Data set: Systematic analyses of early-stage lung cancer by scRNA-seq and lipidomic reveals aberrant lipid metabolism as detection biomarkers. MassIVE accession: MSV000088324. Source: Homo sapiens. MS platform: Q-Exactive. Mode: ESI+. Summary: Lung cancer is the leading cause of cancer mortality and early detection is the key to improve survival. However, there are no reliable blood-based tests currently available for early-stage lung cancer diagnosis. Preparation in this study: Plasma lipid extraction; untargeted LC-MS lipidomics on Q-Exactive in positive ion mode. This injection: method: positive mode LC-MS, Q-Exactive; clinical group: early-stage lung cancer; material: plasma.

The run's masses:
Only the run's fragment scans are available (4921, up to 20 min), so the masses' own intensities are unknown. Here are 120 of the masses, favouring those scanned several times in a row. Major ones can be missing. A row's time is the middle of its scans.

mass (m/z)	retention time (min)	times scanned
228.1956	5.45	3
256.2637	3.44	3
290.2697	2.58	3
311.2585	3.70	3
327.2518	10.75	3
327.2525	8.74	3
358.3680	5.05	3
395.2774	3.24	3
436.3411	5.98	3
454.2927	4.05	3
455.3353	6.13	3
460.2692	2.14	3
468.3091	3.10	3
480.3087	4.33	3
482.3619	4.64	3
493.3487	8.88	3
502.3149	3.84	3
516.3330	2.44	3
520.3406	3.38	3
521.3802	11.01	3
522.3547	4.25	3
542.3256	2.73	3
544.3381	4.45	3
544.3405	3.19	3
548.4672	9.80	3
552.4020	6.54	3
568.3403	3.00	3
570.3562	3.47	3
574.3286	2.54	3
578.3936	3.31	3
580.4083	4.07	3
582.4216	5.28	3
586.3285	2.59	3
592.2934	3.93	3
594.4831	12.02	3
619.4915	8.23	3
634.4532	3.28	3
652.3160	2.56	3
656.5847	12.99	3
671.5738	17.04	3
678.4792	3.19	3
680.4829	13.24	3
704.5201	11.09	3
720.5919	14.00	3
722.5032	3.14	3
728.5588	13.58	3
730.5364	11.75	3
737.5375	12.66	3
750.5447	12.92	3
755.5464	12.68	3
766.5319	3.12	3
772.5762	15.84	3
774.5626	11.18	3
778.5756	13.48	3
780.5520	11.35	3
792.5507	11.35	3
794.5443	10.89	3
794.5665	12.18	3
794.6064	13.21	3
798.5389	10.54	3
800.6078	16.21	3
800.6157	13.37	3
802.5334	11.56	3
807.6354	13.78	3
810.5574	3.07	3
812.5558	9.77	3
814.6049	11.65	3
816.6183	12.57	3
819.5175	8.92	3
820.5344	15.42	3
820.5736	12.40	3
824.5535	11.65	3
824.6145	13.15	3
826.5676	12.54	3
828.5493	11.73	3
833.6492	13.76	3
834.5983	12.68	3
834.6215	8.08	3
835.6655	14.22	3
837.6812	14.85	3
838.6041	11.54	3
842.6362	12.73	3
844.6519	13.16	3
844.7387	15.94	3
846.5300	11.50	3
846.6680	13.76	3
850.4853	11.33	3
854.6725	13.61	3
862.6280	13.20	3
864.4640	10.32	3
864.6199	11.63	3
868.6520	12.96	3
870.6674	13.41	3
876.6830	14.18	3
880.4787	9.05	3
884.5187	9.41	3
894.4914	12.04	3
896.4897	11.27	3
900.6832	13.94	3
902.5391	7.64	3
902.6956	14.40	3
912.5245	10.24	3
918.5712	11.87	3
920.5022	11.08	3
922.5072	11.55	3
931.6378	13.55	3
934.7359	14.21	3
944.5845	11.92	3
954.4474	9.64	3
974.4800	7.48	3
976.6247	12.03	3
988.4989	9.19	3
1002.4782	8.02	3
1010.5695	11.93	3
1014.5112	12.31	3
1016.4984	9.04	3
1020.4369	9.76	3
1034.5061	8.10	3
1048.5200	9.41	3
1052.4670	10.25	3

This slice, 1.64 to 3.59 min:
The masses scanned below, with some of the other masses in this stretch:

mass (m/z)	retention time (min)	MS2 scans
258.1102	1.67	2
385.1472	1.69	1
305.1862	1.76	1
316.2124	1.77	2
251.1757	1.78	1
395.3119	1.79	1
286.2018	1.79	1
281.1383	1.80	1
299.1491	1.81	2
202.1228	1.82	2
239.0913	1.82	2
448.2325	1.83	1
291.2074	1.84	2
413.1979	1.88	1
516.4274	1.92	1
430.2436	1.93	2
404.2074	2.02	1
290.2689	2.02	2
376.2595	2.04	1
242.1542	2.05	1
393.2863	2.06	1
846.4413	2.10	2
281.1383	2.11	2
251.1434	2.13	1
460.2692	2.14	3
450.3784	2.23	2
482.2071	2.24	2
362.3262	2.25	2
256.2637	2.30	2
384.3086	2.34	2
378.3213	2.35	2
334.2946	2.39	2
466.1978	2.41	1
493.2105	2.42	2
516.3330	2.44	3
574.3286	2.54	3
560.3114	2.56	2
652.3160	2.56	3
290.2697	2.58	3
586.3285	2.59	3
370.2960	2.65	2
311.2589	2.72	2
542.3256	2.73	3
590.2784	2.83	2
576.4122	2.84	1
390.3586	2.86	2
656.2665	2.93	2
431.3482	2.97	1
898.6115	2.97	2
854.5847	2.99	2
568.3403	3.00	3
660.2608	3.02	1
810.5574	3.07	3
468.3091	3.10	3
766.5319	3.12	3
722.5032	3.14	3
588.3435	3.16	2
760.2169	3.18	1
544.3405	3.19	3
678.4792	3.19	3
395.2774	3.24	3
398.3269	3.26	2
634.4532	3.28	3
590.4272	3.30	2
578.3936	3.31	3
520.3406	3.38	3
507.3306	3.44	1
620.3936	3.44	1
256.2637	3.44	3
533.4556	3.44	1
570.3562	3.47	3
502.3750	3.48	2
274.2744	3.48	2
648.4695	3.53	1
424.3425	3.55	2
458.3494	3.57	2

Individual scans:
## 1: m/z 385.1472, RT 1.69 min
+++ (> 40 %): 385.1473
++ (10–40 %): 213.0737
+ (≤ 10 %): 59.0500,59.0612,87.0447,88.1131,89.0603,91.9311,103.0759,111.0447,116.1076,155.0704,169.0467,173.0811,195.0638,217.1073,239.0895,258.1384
C16H26NaO9+; most likely C16H26O9 as [M+Na]+. No structure assigned. Confidence 0.96. Class: Carboxylic acids and derivatives.
Annotated peaks: 385.1473 = C16H26NaO9+ (precursor) | 239.0895 = C10H16NaO5+ | 213.0737 = C8H14NaO5+ | 195.0638 = C8H12NaO4+ | 173.0811 = C8H13O4+ | 169.0467 = C6H10NaO4+ | 155.0704 = C8H11O3+ | 111.0447 = C6H7O2+ | 103.0759 = C5H11O2+ | 89.0603 = C4H9O2+ | 87.0447 = C4H7O2+ | 59.0500 = C3H7O+
Ranked candidates for C16H26O9 [M+Na]+: O=C(O)CCCCC(=O)OCCOC(=O)CCCCC(=O)OCCO (in silico), p=10% | something else, p=90%

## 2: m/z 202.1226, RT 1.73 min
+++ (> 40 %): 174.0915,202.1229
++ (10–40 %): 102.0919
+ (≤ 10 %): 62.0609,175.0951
Composition C13H16NO+; not identified further. Confidence 0.97. Class: Quinolines and derivatives.
Annotated peaks: 202.1229 = C13H16NO+ (precursor) | 174.0915 = C11H12NO+ (C2H4 lost) | 102.0919 = C5H12NO+ | 62.0609 = C2H8NO+

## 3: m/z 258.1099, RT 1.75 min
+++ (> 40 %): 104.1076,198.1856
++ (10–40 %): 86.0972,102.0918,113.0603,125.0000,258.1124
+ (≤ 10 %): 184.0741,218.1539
Composition C8H21NO6P+; not identified further. Confidence 0.93. Class: Glycerophospholipids.
Annotated peaks: 258.1124 = C8H21NO6P+ (precursor) | 125.0000 = C2H6O4P+ | 113.0603 = C6H9O2+ | 104.1076 = C5H14NO+ | 102.0918 = C5H12NO+ | 86.0972 = C5H12N+

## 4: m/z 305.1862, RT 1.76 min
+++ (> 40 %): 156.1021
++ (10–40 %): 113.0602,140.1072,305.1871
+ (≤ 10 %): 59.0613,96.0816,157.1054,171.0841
C17H25N2O3+; most likely C17H24N2O3 as [M+H]+. No structure assigned. Confidence 0.76.
Annotated peaks: 305.1871 = C17H25N2O3+ (precursor) | 156.1021 = C8H14NO2+ | 140.1072 = C8H14NO+ | 113.0602 = C6H9O2+ | 96.0816 = C6H10N+ | 59.0613 = C2H7N2+
Ranked candidates for C17H24N2O3 [M+H]+: N-Methylnorcarfentanil, CCC(=O)N(c1ccccc1)C1(C(=O)OC)CCN(C)CC1, p=18% | something else, p=82%

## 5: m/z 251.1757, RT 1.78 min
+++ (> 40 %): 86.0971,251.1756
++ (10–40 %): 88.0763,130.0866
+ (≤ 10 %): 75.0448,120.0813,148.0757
Lidocaine-N-Oxide, C14H22N2O2, [M+H]+, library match (level 2). SMILES CC[N+]([O-])(CC)CC(=O)Nc1c(C)cccc1C. (Carboxylic acids and derivatives).
Annotated peaks: 251.1756 = C14H23N2O2+ (precursor) | 148.0757 = C9H10NO+ | 130.0866 = C6H12NO2+ | 120.0813 = C8H10N+ | 88.0763 = C4H10NO+ | 86.0971 = C5H12N+

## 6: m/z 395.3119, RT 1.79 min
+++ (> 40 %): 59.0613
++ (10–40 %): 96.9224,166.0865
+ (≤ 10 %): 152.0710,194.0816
Composition C19H43N2O6+; not identified further. This ion alone may not settle the call. Confidence 0.96.
Annotated peaks: 166.0865 = C9H12NO2+ | 152.0710 = C8H10NO2+ | 59.0613 = C2H7N2+

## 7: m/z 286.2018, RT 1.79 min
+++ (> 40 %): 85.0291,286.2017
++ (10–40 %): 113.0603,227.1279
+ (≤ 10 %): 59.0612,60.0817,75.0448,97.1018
Lipid: CAR 8:1 (C15H27NO4, [M+H]+). The chain is known only by its carbons and double bonds.
Annotated peaks: 286.2017 = C15H28NO4+ (precursor) | 227.1279 = C12H19O4+ (C3H9N lost) | 113.0603 = C6H9O2+ | 97.1018 = C7H13+ | 85.0291 = C4H5O2+ | 75.0448 = C3H7O2+ | 60.0817 = C3H10N+

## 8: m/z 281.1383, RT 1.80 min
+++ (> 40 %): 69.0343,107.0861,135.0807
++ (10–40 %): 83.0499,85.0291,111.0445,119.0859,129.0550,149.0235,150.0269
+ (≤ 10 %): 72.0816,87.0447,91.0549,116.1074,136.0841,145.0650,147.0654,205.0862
Composition C15H21O5+; not identified further. Confidence 1.00.
Annotated peaks: 205.0862 = C12H13O3+ (C3H8O2 lost) | 149.0235 = C8H5O3+ | 147.0654 = C6H11O4+ | 145.0650 = C10H9O+ | 135.0807 = C9H11O+ | 129.0550 = C6H9O3+ | 119.0859 = C9H11+ | 111.0445 = C6H7O2+ | 107.0861 = C8H11+ | 91.0549 = C7H7+ | 87.0447 = C4H7O2+ | 85.0291 = C4H5O2+ | 83.0499 = C5H7O+ | 69.0343 = C4H5O+
Ranked candidates for C15H22O6 [M+H-H2O]+: Cc1ccc(C2OC(CO)C(O)C(C(O)CO)O2)cc1C, p=27% | Cc1ccc(C2OCC(O)C(C(O)C(O)CO)O2)cc1C, p=9% | Cc1ccc(C2OCC(O)C(C(O)C(O)CO)O2)c(C)c1, p=7% | something else, p=57%

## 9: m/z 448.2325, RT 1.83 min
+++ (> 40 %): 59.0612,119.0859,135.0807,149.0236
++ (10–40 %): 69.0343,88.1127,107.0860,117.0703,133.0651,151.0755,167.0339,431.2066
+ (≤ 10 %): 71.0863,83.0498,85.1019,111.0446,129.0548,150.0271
C24H34NO7+; most likely C24H30O7 as [M+NH4]+. No structure assigned. Confidence 0.92.
Annotated peaks: 431.2066 = C24H31O7+ (NH3 lost) | 167.0339 = C8H7O4+ | 151.0755 = C9H11O2+ | 149.0236 = C8H5O3+ | 135.0807 = C9H11O+ | 133.0651 = C9H9O+ | 129.0548 = C6H9O3+ | 119.0859 = C9H11+ | 117.0703 = C9H9+ | 111.0446 = C6H7O2+ | 107.0860 = C8H11+ | 85.1019 = C6H13+ | 83.0498 = C5H7O+ | 71.0863 = C5H11+ | 69.0343 = C4H5O+

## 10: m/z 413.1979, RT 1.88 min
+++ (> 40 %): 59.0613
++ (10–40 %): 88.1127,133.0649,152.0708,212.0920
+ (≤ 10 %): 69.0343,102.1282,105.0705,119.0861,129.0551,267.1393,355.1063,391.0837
Comes out with scan 9, and the two masses fit one molecule, C24H30O7, as [M+NH4]+ there and [M+H-H2O]+ here. Without that clue: By mass alone: 119.0861 C9H11+, 105.0705 C8H9+, 102.1282 C6H16N+, 88.1127 C5H14N+, 59.0613 C2H7N2+. Tentative formulas, best first: C25H25N4O2+ 0.10. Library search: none.

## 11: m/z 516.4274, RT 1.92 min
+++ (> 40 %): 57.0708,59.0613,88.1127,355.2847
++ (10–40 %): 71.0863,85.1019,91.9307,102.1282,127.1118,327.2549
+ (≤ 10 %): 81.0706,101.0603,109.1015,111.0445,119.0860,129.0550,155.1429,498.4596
Composition C29H58NO6+; not identified further. Confidence 0.99. Class: Glycerolipids.
Annotated peaks: 355.2847 = C21H39O4+ | 327.2549 = C19H35O4+ | 155.1429 = C10H19O+ | 129.0550 = C6H9O3+ | 127.1118 = C8H15O+ | 119.0860 = C9H11+ | 111.0445 = C6H7O2+ | 109.1015 = C8H13+ | 101.0603 = C5H9O2+ | 85.1019 = C6H13+ | 81.0706 = C6H9+ | 71.0863 = C5H11+ | 57.0708 = C4H9+

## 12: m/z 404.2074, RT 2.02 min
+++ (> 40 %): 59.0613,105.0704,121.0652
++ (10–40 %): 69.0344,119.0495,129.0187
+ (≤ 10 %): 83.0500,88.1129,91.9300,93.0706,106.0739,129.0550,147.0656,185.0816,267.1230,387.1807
C22H30NO6+; most likely C22H26O6 as [M+NH4]+. No structure assigned. Confidence 0.93.
Annotated peaks: 387.1807 = C22H27O6+ (NH3 lost) | 267.1230 = C14H19O5+ | 185.0816 = C9H13O4+ | 147.0656 = C6H11O4+ | 129.0550 = C6H9O3+ | 129.0187 = C5H5O4+ | 121.0652 = C8H9O+ | 119.0495 = C8H7O+ | 105.0704 = C8H9+ | 93.0706 = C7H9+ | 83.0500 = C5H7O+ | 69.0344 = C4H5O+
Ranked candidates for C22H26O6 [M+NH4]+: Cc1ccc(C2OC3COC(c4ccc(C)cc4)OC3C(C(O)CO)O2)cc1, p=47% | Cc1ccc(C2OCC(C(O)C(O)C3COC(c4ccc(C)cc4)O3)O2)cc1, p=9% | Cc1ccccc1C1OC2COC(c3ccccc3C)OC2C(C(O)CO)O1, p=4% | Cc1ccc(C2OCC(C3OC(c4ccc(C)cc4)OC3C(O)CO)O2)cc1, p=3% | something else, p=37%

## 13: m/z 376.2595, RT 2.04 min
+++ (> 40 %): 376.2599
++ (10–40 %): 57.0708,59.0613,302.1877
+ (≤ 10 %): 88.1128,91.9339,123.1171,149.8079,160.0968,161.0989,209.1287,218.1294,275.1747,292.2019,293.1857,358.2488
Composition C21H34N3O3+; not identified further. Confidence 0.99. Class: Benzene and substituted derivatives.
Annotated peaks: 376.2599 = C21H34N3O3+ (precursor) | 358.2488 = C21H32N3O2+ (H2O lost) | 302.1877 = C17H24N3O2+ (C4H10O lost) | 293.1857 = C16H25N2O3+ (C5H9N lost) | 292.2019 = C16H26N3O2+ (C5H8O lost) | 275.1747 = C16H23N2O2+ | 218.1294 = C12H16N3O+ | 209.1287 = C11H17N2O2+ | 160.0968 = C7H14NO3+ | 123.1171 = C9H15+ | 88.1128 = C5H14N+ | 59.0613 = C2H7N2+ | 57.0708 = C4H9+

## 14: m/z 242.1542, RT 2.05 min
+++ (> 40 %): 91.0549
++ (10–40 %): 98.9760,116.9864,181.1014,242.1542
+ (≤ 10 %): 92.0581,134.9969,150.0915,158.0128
Composition C16H20NO+; not identified further. Confidence 1.00. Class: Benzene and substituted derivatives.
Annotated peaks: 242.1542 = C16H20NO+ (precursor) | 181.1014 = C14H13+ (C2H7NO lost) | 150.0915 = C9H12NO+ (C7H8 lost) | 91.0549 = C7H7+

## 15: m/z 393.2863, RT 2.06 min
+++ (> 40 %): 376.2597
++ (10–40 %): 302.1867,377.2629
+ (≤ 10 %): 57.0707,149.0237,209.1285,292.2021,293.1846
Tentatively CC(C)(C)C(=O)Nc1cc(NC(=O)C(C)(C)C)cc(NC(=O)C(C)(C)C)c1 (C21H33N3O3, [M+NH4]+). Confidence 0.66. Class: Benzene and substituted derivatives.
Annotated peaks: 376.2597 = C21H34N3O3+ (NH3 lost) | 292.2021 = C16H26N3O2+ | 209.1285 = C11H17N2O2+ | 149.0237 = C8H5O3+ | 57.0707 = C4H9+
Ranked candidates for C21H33N3O3 [M+NH4]+: CC(C)(C)C(=O)Nc1cc(NC(=O)C(C)(C)C)cc(NC(=O)C(C)(C)C)c1, p=66% | N-[3,5-bis(2-methylbutanoylamino)phenyl]-2-methylbutanamide, CCC(C)C(=O)Nc1cc(NC(=O)C(C)CC)cc(NC(=O)C(C)CC)c1, p=5% | something else, p=29%

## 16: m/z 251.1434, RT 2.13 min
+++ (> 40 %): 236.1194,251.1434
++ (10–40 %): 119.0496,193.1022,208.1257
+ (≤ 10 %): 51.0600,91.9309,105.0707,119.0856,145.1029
Composition C18H19O+; not identified further. Confidence 0.98.
Annotated peaks: 251.1434 = C18H19O+ (precursor) | 193.1022 = C15H13+ (C3H6O lost) | 145.1029 = C11H13+ | 119.0856 = C9H11+ | 119.0496 = C8H7O+ | 105.0707 = C8H9+

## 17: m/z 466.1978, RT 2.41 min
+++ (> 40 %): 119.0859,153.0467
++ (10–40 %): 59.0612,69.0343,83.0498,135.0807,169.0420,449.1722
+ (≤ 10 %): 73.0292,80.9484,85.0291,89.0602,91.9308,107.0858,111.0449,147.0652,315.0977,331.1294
Mass differences fit NH3 to 449.1722. By mass alone: 119.0859 C9H11+, 107.0858 C8H11+, 89.0602 C4H9O2+, 85.0291 C4H5O2+, 73.0292 C3H5O2+, 59.0612 C2H7N2+. Formula: undetermined. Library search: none. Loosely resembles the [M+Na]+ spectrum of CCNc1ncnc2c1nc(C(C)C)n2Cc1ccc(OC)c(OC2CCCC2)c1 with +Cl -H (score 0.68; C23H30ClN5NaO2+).

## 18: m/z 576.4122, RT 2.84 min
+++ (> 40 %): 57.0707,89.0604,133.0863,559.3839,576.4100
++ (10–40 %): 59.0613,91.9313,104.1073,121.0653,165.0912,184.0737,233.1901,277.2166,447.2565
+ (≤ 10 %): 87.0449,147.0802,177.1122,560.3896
C30H58NO9+; most likely C30H54O9 as [M+NH4]+. No structure assigned. Confidence 0.95.
Annotated peaks: 576.4100 = C30H58NO9+ (precursor) | 559.3839 = C30H55O9+ (NH3 lost) | 277.2166 = C18H29O2+ | 233.1901 = C16H25O+ | 177.1122 = C8H17O4+ | 165.0912 = C10H13O2+ | 147.0802 = C10H11O+ | 133.0863 = C6H13O3+ | 121.0653 = C8H9O+ | 89.0604 = C4H9O2+ | 87.0449 = C4H7O2+ | 57.0707 = C4H9+
Ranked candidates for C30H54O9 [M+NH4]+: Anapoe-X-114, CC(C)(C)CC(C)(C)c1ccc(OCCOCCOCCOCCOCCOCCOCCOCCO)cc1, p=50% | CCCCCCCCc1ccc(OCCOCCOCCOCCOCCOCCOCCOCCO)cc1, p=11% | something else, p=39%

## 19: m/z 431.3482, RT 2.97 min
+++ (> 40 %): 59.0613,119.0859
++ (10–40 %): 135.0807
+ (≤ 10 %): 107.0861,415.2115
Composition C23H47N2O5+; not identified further. This ion alone may not settle the call. Confidence 0.95.
Annotated peaks: 135.0807 = C9H11O+ | 119.0859 = C9H11+ | 107.0861 = C8H11+ | 59.0613 = C2H7N2+

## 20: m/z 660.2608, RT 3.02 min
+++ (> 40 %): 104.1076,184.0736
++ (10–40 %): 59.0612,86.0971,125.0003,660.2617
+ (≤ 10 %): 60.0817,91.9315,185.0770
By mass alone: 104.1076 C5H14NO+, 86.0971 C5H12N+, 59.0612 C2H7N2+. Often a marker: 104.1076 (choline); isomers are possible. Formula: undetermined. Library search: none.

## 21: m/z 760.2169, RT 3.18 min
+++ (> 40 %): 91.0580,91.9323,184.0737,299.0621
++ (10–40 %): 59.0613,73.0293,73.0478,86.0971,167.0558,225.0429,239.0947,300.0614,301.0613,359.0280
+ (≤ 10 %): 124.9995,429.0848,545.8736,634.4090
By mass alone: 86.0971 C5H12N+, 73.0293 C3H5O2+, 59.0613 C2H7N2+. Formula: undetermined. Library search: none.

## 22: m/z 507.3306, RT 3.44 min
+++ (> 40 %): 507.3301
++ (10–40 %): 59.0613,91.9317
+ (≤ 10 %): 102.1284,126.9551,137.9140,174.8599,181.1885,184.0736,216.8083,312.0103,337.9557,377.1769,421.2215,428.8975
By mass alone: 102.1284 C6H16N+, 59.0613 C2H7N2+. Formula: undetermined. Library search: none.

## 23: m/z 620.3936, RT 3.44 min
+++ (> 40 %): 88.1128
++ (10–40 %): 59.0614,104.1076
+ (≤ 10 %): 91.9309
By mass alone: 104.1076 C5H14NO+, 88.1128 C5H14N+, 59.0614 C2H7N2+. Often a marker: 104.1076 (choline); isomers are possible. Formula: undetermined. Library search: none.

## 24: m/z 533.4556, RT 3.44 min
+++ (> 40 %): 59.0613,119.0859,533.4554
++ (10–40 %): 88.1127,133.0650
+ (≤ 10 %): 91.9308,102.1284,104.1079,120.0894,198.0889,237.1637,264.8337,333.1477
C32H62NaO4+; most likely C32H62O4 as [M+Na]+. No structure assigned. Confidence 0.85. Class: Fatty Acyls. This ion alone may not settle the call.
Annotated peaks: 533.4554 = C32H62NaO4+ (precursor) | 133.0650 = C9H9O+ | 119.0859 = C9H11+

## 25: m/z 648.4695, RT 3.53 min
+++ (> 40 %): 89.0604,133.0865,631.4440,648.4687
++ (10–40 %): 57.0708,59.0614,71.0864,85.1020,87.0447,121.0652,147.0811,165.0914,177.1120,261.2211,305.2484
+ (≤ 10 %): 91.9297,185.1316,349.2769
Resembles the [M+NH4]+ spectrum of Nonoxynol-9 (CCCCCCCCCc1ccc(OCCOCCOCCOCCOCCOCCOCCOCCOCCO)cc1, m/z 634.4525); the precursor differs by +CH2. That gives C34H62O10 ([M+NH4]+). The scaffold is a hypothesis.
Annotated peaks: 648.4687 = C34H66NO10+ (precursor) | 631.4440 = C34H63O10+ (NH3 lost) | 349.2769 = C22H37O3+ | 305.2484 = C20H33O2+ | 261.2211 = C18H29O+ | 165.0914 = C10H13O2+ | 147.0811 = C10H11O+ | 121.0652 = C8H9O+ | 87.0447 = C4H7O2+ | 85.1020 = C6H13+ | 71.0864 = C5H11+ | 57.0708 = C4H9+

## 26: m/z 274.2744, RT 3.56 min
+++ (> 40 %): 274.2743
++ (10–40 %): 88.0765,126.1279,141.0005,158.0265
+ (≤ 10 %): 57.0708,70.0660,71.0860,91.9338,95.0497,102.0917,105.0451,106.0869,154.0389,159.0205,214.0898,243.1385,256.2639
Composition C16H36NO2+; not identified further. Confidence 1.00. Class: Fatty Acyls.
Annotated peaks: 274.2743 = C16H36NO2+ (precursor) | 256.2639 = C16H34NO+ (H2O lost) | 71.0860 = C5H11+ | 57.0708 = C4H9+

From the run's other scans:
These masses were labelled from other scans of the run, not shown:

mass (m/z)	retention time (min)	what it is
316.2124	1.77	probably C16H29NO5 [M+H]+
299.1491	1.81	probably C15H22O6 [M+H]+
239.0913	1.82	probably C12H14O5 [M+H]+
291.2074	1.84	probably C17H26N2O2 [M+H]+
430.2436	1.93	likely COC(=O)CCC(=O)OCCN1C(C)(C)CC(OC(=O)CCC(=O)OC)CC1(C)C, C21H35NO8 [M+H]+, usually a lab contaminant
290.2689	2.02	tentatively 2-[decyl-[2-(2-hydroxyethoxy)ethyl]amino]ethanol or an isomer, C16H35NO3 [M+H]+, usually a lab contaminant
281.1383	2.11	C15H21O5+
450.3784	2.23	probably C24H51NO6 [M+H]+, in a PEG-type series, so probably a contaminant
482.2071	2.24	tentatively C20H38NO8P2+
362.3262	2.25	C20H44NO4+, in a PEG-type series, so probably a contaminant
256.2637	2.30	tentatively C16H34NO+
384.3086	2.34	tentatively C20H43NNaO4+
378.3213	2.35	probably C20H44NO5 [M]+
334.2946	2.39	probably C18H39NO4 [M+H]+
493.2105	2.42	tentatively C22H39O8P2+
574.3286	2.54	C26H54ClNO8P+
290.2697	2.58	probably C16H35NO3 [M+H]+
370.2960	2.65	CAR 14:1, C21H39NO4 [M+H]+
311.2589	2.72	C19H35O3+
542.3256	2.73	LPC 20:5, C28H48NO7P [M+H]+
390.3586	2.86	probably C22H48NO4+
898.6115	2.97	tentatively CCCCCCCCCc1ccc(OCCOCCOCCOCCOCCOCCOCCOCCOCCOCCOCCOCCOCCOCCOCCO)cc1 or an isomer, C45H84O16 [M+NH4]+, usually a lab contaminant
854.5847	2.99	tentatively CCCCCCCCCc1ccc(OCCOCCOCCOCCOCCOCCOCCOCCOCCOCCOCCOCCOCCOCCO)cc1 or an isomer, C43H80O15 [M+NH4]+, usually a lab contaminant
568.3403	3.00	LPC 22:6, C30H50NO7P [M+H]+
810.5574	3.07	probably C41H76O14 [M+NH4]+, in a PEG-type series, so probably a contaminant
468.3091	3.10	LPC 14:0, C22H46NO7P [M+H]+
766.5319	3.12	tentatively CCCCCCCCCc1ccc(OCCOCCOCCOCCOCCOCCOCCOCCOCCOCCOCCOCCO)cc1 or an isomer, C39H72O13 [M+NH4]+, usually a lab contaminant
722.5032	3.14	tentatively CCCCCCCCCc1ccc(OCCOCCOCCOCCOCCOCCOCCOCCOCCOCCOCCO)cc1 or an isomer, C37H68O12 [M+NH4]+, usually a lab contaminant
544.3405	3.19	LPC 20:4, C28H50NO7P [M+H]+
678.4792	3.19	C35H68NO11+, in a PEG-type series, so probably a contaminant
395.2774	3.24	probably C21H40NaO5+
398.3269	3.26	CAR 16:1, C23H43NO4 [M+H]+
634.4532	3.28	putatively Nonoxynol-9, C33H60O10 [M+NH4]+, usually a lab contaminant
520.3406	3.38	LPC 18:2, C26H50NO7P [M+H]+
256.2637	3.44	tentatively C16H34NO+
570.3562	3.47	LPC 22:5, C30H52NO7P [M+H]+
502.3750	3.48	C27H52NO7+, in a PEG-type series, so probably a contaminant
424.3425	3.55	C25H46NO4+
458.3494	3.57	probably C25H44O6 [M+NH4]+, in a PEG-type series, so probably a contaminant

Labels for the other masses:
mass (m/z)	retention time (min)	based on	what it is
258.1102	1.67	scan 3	C8H21NO6P+
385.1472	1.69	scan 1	probably C16H26O9 [M+Na]+
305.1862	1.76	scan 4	probably C17H24N2O3 [M+H]+
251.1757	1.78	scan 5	putatively Lidocaine-N-Oxide, C14H22N2O2 [M+H]+
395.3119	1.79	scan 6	probably C19H43N2O6+
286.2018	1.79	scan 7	CAR 8:1, C15H27NO4 [M+H]+
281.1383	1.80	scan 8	C15H21O5+
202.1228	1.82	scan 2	C13H16NO+
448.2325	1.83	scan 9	probably C24H30O7 [M+NH4]+
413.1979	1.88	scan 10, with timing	probably [M+H-H2O]+ of the molecule that gives 448.2325 (C24H30O7)
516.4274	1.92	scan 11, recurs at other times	C29H58NO6+ (perhaps background, or a peak's tail)
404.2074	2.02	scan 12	probably C22H26O6 [M+NH4]+
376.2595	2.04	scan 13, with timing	probably [M+H]+ of the molecule that gives 393.2863 (C21H33N3O3), usually a lab contaminant
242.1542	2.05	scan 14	C16H20NO+
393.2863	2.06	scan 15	tentatively CC(C)(C)C(=O)Nc1cc(NC(=O)C(C)(C)C)cc(NC(=O)C(C)(C)C)c1, C21H33N3O3 [M+NH4]+, usually a lab contaminant
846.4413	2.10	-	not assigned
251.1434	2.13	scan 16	C18H19O+
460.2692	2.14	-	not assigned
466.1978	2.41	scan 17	not assigned
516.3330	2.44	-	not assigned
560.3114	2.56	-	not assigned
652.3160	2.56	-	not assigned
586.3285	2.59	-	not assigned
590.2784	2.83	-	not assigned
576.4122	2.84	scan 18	probably C30H54O9 [M+NH4]+
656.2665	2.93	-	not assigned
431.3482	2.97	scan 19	probably C23H47N2O5+
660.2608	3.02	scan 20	not assigned
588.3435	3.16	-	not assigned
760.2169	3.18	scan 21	not assigned
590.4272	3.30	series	likely a PEG-type polymer or detergent, one of a series 44.026 Da apart in neutral mass
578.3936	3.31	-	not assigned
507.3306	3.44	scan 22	not assigned
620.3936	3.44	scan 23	not assigned
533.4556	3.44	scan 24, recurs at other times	probably C32H62O4 [M+Na]+ (perhaps background, or a peak's tail)
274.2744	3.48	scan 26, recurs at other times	C16H36NO2+ (perhaps background, or a peak's tail)
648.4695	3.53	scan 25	probably C34H62O10 [M+NH4]+

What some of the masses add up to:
- At 1.83 min, 2 masses probably come from one molecule, C24H30O7: 448.2325 [M+NH4]+ and 413.1979 [M+H-H2O]+.
- At 2.06 min, 2 masses probably come from one molecule, tentatively CC(C)(C)C(=O)Nc1cc(NC(=O)C(C)(C)C)cc(NC(=O)C(C)(C)C)c1 (C21H33N3O3), usually a lab contaminant: 393.2863 [M+NH4]+ and 376.2595 [M+H]+.